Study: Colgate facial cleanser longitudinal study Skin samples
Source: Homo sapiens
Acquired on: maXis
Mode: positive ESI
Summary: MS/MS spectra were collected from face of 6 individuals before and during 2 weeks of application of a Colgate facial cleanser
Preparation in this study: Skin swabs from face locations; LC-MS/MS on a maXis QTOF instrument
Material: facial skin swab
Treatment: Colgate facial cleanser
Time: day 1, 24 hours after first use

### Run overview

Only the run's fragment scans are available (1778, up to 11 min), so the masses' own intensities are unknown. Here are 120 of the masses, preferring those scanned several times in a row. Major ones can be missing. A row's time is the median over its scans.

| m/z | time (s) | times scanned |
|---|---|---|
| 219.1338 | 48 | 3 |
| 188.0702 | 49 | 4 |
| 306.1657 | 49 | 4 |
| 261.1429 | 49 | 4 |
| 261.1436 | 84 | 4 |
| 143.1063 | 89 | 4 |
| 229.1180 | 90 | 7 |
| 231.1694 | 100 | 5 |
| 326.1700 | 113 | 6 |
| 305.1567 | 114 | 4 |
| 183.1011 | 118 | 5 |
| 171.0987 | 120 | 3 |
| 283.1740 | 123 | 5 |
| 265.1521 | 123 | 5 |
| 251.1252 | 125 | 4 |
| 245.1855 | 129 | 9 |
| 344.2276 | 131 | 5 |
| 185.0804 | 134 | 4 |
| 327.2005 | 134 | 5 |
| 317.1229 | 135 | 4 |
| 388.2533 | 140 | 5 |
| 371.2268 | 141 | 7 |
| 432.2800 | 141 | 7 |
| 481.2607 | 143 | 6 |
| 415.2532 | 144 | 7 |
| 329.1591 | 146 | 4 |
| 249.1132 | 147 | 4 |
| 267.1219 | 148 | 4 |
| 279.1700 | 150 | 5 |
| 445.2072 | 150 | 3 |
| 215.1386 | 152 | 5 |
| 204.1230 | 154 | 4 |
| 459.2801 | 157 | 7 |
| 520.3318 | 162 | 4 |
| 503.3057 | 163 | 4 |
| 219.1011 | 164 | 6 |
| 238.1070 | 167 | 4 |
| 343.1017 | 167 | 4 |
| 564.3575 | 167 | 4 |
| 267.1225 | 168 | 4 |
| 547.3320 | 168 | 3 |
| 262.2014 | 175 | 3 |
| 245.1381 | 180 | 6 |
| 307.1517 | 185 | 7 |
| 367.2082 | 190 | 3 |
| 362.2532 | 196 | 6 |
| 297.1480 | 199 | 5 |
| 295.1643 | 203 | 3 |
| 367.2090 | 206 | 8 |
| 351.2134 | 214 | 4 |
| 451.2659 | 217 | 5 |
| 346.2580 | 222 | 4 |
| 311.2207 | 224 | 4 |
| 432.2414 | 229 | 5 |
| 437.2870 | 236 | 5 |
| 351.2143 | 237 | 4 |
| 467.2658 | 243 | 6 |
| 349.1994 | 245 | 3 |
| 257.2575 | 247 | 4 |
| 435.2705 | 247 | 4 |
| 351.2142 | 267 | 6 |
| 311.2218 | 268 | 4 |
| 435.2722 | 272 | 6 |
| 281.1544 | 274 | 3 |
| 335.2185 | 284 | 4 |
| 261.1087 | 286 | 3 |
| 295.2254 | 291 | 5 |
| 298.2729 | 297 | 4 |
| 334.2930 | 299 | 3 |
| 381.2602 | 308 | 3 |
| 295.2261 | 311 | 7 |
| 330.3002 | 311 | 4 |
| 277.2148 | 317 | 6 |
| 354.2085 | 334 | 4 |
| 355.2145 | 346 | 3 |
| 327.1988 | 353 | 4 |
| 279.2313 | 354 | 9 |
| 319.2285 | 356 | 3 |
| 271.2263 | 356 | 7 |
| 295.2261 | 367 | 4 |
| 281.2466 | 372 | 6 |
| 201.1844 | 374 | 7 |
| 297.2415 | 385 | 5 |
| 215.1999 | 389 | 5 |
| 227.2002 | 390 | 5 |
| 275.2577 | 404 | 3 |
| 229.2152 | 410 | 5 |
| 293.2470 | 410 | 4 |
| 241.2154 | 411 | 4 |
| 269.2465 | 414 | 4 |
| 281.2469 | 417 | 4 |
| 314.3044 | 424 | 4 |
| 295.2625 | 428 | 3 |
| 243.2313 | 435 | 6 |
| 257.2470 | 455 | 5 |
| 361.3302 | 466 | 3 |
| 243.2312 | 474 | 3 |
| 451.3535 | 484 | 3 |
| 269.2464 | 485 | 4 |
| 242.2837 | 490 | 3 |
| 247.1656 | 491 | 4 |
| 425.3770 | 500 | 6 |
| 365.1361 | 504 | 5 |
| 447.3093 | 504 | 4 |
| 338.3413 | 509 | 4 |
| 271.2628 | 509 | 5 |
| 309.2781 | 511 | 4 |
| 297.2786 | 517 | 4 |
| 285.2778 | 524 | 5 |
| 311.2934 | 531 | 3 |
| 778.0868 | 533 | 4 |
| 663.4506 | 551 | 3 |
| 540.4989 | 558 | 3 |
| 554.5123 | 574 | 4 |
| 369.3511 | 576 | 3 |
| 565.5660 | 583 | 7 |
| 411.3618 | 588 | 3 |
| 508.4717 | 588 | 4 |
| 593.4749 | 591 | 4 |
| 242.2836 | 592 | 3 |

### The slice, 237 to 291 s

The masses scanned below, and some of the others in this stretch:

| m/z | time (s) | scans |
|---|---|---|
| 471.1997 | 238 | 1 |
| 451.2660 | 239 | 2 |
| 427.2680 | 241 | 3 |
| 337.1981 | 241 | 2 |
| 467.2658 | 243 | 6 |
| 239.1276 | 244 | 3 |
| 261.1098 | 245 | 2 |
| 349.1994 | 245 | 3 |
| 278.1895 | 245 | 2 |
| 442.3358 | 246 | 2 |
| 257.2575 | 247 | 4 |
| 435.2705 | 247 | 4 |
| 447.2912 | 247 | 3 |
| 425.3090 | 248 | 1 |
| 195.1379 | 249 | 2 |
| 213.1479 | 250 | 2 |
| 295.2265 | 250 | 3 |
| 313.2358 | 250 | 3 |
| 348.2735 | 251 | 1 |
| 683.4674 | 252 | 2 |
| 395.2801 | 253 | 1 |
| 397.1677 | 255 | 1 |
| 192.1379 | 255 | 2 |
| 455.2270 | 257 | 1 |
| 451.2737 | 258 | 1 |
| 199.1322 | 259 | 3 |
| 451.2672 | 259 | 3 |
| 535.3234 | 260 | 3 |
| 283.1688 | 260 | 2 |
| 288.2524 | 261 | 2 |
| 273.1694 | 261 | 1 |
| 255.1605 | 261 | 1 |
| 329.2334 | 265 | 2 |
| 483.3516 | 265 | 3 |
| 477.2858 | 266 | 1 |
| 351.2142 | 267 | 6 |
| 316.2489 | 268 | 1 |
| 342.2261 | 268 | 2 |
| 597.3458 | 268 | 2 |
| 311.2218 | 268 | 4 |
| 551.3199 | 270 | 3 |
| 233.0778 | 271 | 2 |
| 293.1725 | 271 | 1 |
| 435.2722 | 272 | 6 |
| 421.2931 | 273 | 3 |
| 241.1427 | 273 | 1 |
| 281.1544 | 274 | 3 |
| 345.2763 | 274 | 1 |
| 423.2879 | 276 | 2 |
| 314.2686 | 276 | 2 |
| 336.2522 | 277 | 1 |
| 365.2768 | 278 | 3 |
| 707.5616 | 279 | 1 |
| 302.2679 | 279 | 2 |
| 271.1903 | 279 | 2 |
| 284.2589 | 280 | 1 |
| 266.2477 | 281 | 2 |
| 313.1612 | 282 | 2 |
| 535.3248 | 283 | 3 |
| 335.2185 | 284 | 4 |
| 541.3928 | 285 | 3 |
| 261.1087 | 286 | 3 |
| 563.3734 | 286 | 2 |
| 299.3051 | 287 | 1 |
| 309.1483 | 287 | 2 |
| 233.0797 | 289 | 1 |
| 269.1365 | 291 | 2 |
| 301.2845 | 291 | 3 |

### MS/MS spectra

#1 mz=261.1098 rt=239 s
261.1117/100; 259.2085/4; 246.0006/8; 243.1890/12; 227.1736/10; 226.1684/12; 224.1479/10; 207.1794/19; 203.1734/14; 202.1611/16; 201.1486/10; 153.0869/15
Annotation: Tentative composition C15H17O4+. A better scan would help confirm this.

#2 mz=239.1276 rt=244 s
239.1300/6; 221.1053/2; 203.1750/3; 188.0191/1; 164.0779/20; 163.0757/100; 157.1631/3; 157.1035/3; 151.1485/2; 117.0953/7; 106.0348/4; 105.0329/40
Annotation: Likely formula C13H18O4 ([M+H]+, ion C13H19O4+). Class: Benzene and substituted derivatives.
Fragment ions:
239.1300 C13H19O4+ (precursor)
163.0757 C10H11O2+ (C3H8O2 lost)
105.0329 C7H5O+ (C6H14O3 lost)

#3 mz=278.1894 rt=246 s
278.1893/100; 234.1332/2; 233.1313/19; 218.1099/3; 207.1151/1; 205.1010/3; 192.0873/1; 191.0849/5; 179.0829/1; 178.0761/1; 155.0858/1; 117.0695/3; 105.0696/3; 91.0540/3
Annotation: The ion is C20H24N+. Class: Dibenzocycloheptenes.
Fragment ions:
278.1893 C20H24N+ (precursor)
233.1313 C18H17+ (C2H7N lost)
207.1151 C16H15+ (C4H9N lost)
205.1010 C16H13+ (C4H11N lost)
191.0849 C15H11+ (C5H13N lost)
155.0858 C12H11+ (C8H13N lost)
117.0695 C9H9+ (C11H15N lost)
105.0696 C8H9+ (C12H15N lost)
91.0540 C7H7+ (C13H17N lost)

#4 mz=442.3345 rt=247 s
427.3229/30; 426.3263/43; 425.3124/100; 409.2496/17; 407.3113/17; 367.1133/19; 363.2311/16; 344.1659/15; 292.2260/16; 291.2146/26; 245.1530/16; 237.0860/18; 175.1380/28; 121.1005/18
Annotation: Unknown.

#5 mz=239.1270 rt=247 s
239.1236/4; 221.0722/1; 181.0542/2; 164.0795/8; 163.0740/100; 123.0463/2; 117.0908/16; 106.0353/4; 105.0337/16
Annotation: Likely formula C13H18O4 ([M+H]+, ion C13H19O4+). Class: Benzene and substituted derivatives.
Fragment ions:
163.0740 C10H11O2+ (C3H8O2 lost)
117.0908 C6H13O2+ (C7H6O2 lost)
105.0337 C7H5O+ (C6H14O3 lost)

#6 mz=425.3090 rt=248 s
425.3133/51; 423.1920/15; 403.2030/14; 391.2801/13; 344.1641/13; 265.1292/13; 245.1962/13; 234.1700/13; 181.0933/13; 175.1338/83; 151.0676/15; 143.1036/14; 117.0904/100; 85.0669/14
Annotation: Tentatively PPG (7), CC(O)COC(C)COC(C)COC(C)COC(C)COC(C)COC(C)CO (C21H44O8, [M+H]+).

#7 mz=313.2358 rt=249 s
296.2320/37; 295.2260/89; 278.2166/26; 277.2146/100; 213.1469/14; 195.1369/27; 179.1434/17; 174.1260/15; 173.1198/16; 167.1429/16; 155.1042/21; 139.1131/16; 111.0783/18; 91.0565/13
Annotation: The ion is C18H33O4+.
Fragment ions:
295.2260 C18H31O3+ (H2O lost)
277.2146 C18H29O2+ (2 H2O lost)
213.1469 C12H21O3+ (C6H12O lost)
195.1369 C12H19O2+ (C6H14O2 lost)
179.1434 C12H19O+ (C6H14O3 lost)
167.1429 C11H19O+ (C7H14O3 lost)

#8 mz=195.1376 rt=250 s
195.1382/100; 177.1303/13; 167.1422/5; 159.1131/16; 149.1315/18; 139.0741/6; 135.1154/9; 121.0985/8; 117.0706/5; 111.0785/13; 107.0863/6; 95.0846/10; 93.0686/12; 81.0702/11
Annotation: The ion is C12H19O2+.
Fragment ions:
195.1382 C12H19O2+ (precursor)
167.1422 C11H19O+ (CO lost)
149.1315 C11H17+ (CH2O2 lost)
139.0741 C8H11O2+ (C4H8 lost)
135.1154 C10H15+ (C2H4O2 lost)
117.0706 C9H9+
107.0863 C8H11+ (C4H8O2 lost)
95.0846 C7H11+ (C5H8O2 lost)
93.0686 C7H9+ (C5H10O2 lost)
81.0702 C6H9+ (C6H10O2 lost)

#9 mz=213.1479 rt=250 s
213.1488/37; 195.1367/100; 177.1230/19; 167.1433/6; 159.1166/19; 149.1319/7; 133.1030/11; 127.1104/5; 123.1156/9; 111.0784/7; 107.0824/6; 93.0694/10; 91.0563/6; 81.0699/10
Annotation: Likely formula C12H20O3 ([M+H]+, ion C12H21O3+).
Fragment ions:
213.1488 C12H21O3+ (precursor)
195.1367 C12H19O2+ (H2O lost)
167.1433 C11H19O+ (CH2O2 lost)
159.1166 C12H15+ (3 H2O lost)
149.1319 C11H17+ (CH2O2 + H2O lost)
127.1104 C8H15O+ (C4H6O2 lost)
123.1156 C9H15+ (C3H6O3 lost)
93.0694 C7H9+ (C5H12O3 lost)
81.0699 C6H9+ (C6H12O3 lost)
Structure candidates for C12H20O3 [M+H]+, most likely first:
oxacyclotridecane-2,5-dione, O=C1CCCCCCCCOC(=O)CC1 (7%)
something else (93%)

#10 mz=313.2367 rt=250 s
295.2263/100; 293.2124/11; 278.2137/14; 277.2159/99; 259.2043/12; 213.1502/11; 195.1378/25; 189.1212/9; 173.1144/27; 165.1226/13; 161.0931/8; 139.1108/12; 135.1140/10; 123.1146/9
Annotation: The ion is C18H33O4+.
Fragment ions:
295.2263 C18H31O3+ (H2O lost)
277.2159 C18H29O2+ (2 H2O lost)
259.2043 C18H27O+ (3 H2O lost)
195.1378 C12H19O2+ (C6H14O2 lost)
139.1108 C9H15O+ (C9H18O3 lost)

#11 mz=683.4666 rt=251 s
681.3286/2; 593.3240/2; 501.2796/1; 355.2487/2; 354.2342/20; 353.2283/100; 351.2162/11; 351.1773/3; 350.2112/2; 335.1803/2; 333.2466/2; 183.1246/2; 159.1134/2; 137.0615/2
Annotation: Tentative composition C36H68NaO10+.

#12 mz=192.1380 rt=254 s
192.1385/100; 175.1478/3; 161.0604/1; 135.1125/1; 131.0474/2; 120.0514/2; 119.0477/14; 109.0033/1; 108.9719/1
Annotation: The ion is C12H18NO+. Class: Benzene and substituted derivatives.
Fragment ions:
192.1385 C12H18NO+ (precursor)
119.0477 C8H7O+ (C4H11N lost)

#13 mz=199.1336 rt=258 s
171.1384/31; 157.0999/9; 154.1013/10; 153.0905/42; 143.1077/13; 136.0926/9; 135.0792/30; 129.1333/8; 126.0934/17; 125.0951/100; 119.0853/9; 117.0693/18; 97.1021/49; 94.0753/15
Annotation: The ion is C11H19O3+.
Fragment ions:
171.1384 C10H19O2+ (CO lost)
153.0905 C9H13O2+ (C2H6O lost)
143.1077 C8H15O2+ (C3H4O lost)
135.0792 C9H11O+
125.0951 C8H13O+ (C3H6O2 lost)
119.0853 C9H11+
117.0693 C9H9+
97.1021 C7H13+ (C4H6O3 lost)

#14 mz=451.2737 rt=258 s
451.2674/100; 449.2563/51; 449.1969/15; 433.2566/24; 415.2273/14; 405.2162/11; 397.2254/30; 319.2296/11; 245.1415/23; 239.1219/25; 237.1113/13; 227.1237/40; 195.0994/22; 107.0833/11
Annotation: Tentative composition C21H40NO9+. The selected precursor is its M+1 isotope peak.

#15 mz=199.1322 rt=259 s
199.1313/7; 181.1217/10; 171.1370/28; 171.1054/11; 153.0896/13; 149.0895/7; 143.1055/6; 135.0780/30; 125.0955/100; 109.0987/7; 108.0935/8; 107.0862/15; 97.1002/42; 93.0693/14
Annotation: The ion is C11H19O3+.
Fragment ions:
199.1313 C11H19O3+ (precursor)
181.1217 C11H17O2+ (H2O lost)
171.1370 C10H19O2+ (CO lost)
153.0896 C9H13O2+ (C2H6O lost)
143.1055 C8H15O2+ (C3H4O lost)
125.0955 C8H13O+ (C3H6O2 lost)
107.0862 C8H11+ (C3H8O3 lost)
97.1002 C7H13+ (C4H6O3 lost)
93.0693 C7H9+ (C4H10O3 lost)

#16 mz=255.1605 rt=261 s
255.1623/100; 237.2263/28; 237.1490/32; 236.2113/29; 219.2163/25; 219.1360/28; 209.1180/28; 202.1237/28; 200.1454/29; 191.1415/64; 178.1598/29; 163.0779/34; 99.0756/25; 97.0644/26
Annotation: Losses from the precursor: H2O to 237.1490, C2H6O to 209.1180.

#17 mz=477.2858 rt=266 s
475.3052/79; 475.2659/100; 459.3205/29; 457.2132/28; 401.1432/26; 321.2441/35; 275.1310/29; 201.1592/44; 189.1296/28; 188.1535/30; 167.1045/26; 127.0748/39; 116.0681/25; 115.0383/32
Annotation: Not annotated.

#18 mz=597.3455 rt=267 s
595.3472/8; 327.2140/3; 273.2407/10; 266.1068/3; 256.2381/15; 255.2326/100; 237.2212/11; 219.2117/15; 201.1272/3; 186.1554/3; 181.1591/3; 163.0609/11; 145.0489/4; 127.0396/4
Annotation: Likely formula C28H52O13 ([M+H]+, ion C28H53O13+).
Fragment ions:
273.2407 C16H33O3+
255.2326 C16H31O2+
237.2212 C16H29O+
219.2117 C16H27+
163.0609 C6H11O5+
145.0489 C6H9O4+

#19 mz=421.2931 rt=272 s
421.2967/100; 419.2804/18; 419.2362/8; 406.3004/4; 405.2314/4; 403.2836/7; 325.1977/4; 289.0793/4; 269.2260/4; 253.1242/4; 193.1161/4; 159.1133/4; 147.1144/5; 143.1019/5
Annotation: Losses from the precursor: H2O to 403.2836.

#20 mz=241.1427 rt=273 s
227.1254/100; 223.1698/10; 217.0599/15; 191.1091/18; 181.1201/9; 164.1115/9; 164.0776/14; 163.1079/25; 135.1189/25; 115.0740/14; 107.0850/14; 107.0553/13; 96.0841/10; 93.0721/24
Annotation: Tentative composition C13H21O4+. A better scan would help confirm this. Some main peaks are unassigned, so the spectrum may be mixed.

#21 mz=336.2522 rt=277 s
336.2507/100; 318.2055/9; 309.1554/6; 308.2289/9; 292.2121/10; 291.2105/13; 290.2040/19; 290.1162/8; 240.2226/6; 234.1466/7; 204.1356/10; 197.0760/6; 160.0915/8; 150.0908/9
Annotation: The ion is C20H34NO3+. A better scan would help confirm this.

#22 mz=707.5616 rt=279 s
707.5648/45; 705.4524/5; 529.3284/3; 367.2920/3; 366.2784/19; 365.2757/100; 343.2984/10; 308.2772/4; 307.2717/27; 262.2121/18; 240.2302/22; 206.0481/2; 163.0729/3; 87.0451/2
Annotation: The ion is C38H76N4NaO6+. Class: Carboxylic acids and derivatives.

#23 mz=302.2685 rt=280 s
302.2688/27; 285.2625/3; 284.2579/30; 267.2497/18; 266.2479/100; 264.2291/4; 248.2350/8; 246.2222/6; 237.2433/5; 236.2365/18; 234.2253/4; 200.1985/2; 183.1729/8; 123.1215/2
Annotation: The ion is C17H36NO3+.
Fragment ions:
302.2688 C17H36NO3+ (precursor)
284.2579 C17H34NO2+ (H2O lost)
266.2479 C17H32NO+ (2 H2O lost)
248.2350 C17H30N+ (3 H2O lost)
236.2365 C16H30N+
183.1729 C12H23O+ (C5H13NO2 lost)

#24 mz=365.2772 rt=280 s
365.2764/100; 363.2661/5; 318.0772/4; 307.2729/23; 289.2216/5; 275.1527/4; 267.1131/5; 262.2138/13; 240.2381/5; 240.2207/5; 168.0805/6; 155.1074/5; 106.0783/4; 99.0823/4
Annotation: [M+Na]+ of C19H38N2O3: Lauramidopropyl betaine, CCCCCCCCCCCC(=O)NCCC[N+](C)(C)CC(=O)[O-], or an isomer much like it.
Fragment ions:
365.2764 C19H38N2NaO3+ (precursor)
262.2138 C15H29NNaO+ (C4H9NO2 lost)
155.1074 C9H15O2+

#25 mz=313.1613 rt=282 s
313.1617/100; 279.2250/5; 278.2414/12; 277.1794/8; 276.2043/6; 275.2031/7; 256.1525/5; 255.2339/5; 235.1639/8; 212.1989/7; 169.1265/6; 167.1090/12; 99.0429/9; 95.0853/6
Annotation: Tentative composition C14H26NaO6+. The call may need more than this one scan.

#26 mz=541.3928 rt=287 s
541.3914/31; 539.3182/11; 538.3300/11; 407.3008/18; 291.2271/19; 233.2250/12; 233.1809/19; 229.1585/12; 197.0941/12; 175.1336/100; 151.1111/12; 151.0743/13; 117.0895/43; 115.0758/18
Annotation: Tentative composition C27H57O10+. Class: Organooxygen compounds.
Fragment ions:
541.3914 C27H57O10+ (precursor)
407.3008 C21H43O7+ (C6H14O3 lost)
233.2250 C17H29+
229.1585 C16H21O+
197.0941 C14H13O+
175.1336 C9H19O3+
151.1111 C10H15O+
151.0743 C9H11O2+
117.0895 C6H13O2+
115.0758 C6H11O2+
Structure candidates for C27H56O10 [M+H]+, most likely first:
PPG (9), CC(O)COC(C)COC(C)COC(C)COC(C)COC(C)COC(C)COC(C)COC(C)CO (25%)
something else (75%)

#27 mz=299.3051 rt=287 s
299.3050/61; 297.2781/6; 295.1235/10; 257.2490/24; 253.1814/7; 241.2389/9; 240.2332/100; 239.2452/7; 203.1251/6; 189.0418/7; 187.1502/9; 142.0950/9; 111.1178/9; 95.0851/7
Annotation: Likely formula C18H38N2O ([M+H]+, ion C18H39N2O+).
Fragment ions:
299.3050 C18H39N2O+ (precursor)
240.2332 C15H30NO+ (C3H9N lost)
111.1178 C8H15+ (C10H24N2O lost)
95.0851 C7H11+

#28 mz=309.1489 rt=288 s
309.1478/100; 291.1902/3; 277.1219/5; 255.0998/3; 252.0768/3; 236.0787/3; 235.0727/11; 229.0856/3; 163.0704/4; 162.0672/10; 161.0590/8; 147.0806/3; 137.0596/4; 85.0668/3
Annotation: Likely formula C20H20O3 ([M+H]+, ion C20H21O3+).

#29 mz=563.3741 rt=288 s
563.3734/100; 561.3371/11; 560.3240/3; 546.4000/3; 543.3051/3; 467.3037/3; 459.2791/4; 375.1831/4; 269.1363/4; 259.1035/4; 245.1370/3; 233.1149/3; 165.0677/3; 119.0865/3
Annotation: Tentative composition C27H56NaO10+. This ion alone may not settle the call.

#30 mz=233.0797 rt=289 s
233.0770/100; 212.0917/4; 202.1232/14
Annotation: Tentative composition C11H14NaO4+. A better scan would help confirm this.

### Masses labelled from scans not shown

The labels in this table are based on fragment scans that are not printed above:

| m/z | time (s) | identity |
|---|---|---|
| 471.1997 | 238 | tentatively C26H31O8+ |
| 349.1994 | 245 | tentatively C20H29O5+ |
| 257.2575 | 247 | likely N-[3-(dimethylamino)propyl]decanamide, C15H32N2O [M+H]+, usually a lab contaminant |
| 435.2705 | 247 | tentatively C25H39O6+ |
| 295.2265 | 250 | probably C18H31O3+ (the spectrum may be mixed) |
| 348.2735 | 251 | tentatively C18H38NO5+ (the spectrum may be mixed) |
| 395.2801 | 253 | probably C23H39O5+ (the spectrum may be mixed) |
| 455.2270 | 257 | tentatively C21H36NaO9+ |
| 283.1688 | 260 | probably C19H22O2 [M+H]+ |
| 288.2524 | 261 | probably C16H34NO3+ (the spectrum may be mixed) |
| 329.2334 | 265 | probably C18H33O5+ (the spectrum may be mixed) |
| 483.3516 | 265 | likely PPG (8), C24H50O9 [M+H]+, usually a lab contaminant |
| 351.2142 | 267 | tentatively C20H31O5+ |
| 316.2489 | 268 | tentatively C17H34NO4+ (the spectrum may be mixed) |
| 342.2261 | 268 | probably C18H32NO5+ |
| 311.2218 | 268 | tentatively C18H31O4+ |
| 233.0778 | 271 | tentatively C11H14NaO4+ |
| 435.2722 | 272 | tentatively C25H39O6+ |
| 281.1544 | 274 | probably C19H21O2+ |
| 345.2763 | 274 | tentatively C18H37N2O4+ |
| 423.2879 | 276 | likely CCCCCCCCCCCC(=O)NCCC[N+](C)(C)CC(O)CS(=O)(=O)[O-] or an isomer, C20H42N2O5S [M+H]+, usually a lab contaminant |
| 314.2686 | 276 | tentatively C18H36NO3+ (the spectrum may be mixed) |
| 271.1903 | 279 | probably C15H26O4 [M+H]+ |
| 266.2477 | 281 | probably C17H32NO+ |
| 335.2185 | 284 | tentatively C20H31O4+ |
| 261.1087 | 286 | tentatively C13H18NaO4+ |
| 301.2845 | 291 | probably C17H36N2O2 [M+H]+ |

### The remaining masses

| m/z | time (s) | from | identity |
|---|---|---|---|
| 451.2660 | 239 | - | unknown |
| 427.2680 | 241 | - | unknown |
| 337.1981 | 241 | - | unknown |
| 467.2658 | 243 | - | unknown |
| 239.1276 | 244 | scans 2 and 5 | probably C13H18O4 [M+H]+ |
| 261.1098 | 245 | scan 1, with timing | tentatively C15H17O4+, though it may just be [M+Na]+ of the molecule that gives 239.1276 (C13H18O4) |
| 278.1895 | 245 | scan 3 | C20H24N+ |
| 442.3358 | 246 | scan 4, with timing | probably [M+NH4]+ of the molecule that gives 425.3090 (tentatively PPG (7)), usually a lab contaminant |
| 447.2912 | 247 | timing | probably [M+Na]+ of the molecule that gives 425.3090 (tentatively PPG (7)), usually a lab contaminant |
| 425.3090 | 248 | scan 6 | tentatively PPG (7), C21H44O8 [M+H]+, usually a lab contaminant |
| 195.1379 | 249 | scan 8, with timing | probably [M+H-H2O]+ of the molecule that gives 213.1479 (C12H20O3) |
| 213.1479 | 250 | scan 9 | probably C12H20O3 [M+H]+ |
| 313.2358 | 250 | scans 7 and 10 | C18H33O4+ |
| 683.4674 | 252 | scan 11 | tentatively C36H68NaO10+ |
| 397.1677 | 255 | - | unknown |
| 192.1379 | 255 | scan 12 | C12H18NO+ |
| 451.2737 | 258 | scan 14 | perhaps an isotope peak of C21H40NO9+ |
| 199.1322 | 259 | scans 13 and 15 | C11H19O3+ |
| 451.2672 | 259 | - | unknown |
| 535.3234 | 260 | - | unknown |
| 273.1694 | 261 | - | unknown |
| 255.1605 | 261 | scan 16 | unknown |
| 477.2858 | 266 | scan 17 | unknown |
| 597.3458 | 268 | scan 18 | probably C28H52O13 [M+H]+ |
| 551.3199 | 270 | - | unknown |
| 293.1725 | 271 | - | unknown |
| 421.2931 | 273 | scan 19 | unknown |
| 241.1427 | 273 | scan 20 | tentatively C13H21O4+ (the spectrum may be mixed) |
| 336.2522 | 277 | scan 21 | probably C20H34NO3+ |
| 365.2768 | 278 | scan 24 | Lauramidopropyl betaine or an isomer, C19H38N2O3 [M+Na]+, usually a lab contaminant |
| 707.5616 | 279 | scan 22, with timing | probably [2M+Na]+ of the molecule that gives 365.2768 (Lauramidopropyl betaine or an isomer), usually a lab contaminant |
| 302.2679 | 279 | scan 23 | C17H36NO3+ |
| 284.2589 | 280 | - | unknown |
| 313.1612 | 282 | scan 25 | tentatively C14H26NaO6+ |
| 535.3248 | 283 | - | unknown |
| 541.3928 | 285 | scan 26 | tentatively C27H57O10+ |
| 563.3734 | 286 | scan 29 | tentatively C27H56NaO10+ |
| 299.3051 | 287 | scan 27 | probably C18H38N2O [M+H]+ |
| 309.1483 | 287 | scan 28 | probably C20H20O3 [M+H]+ |
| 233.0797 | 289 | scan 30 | tentatively C11H14NaO4+ |
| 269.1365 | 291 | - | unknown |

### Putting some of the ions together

- At 248 s, 3 masses probably come from one molecule, tentatively PPG (7) (C21H44O8), usually a lab contaminant: 425.3090 [M+H]+, 447.2912 [M+Na]+ and 442.3358 [M+NH4]+.
- At 250 s, 2 masses probably come from one molecule, C12H20O3: 213.1479 [M+H]+ and 195.1379 [M+H-H2O]+.
- At 278 s, 2 masses probably come from one molecule, Lauramidopropyl betaine or an isomer (C19H38N2O3), usually a lab contaminant: 365.2768 [M+Na]+ and 707.5616 [2M+Na]+.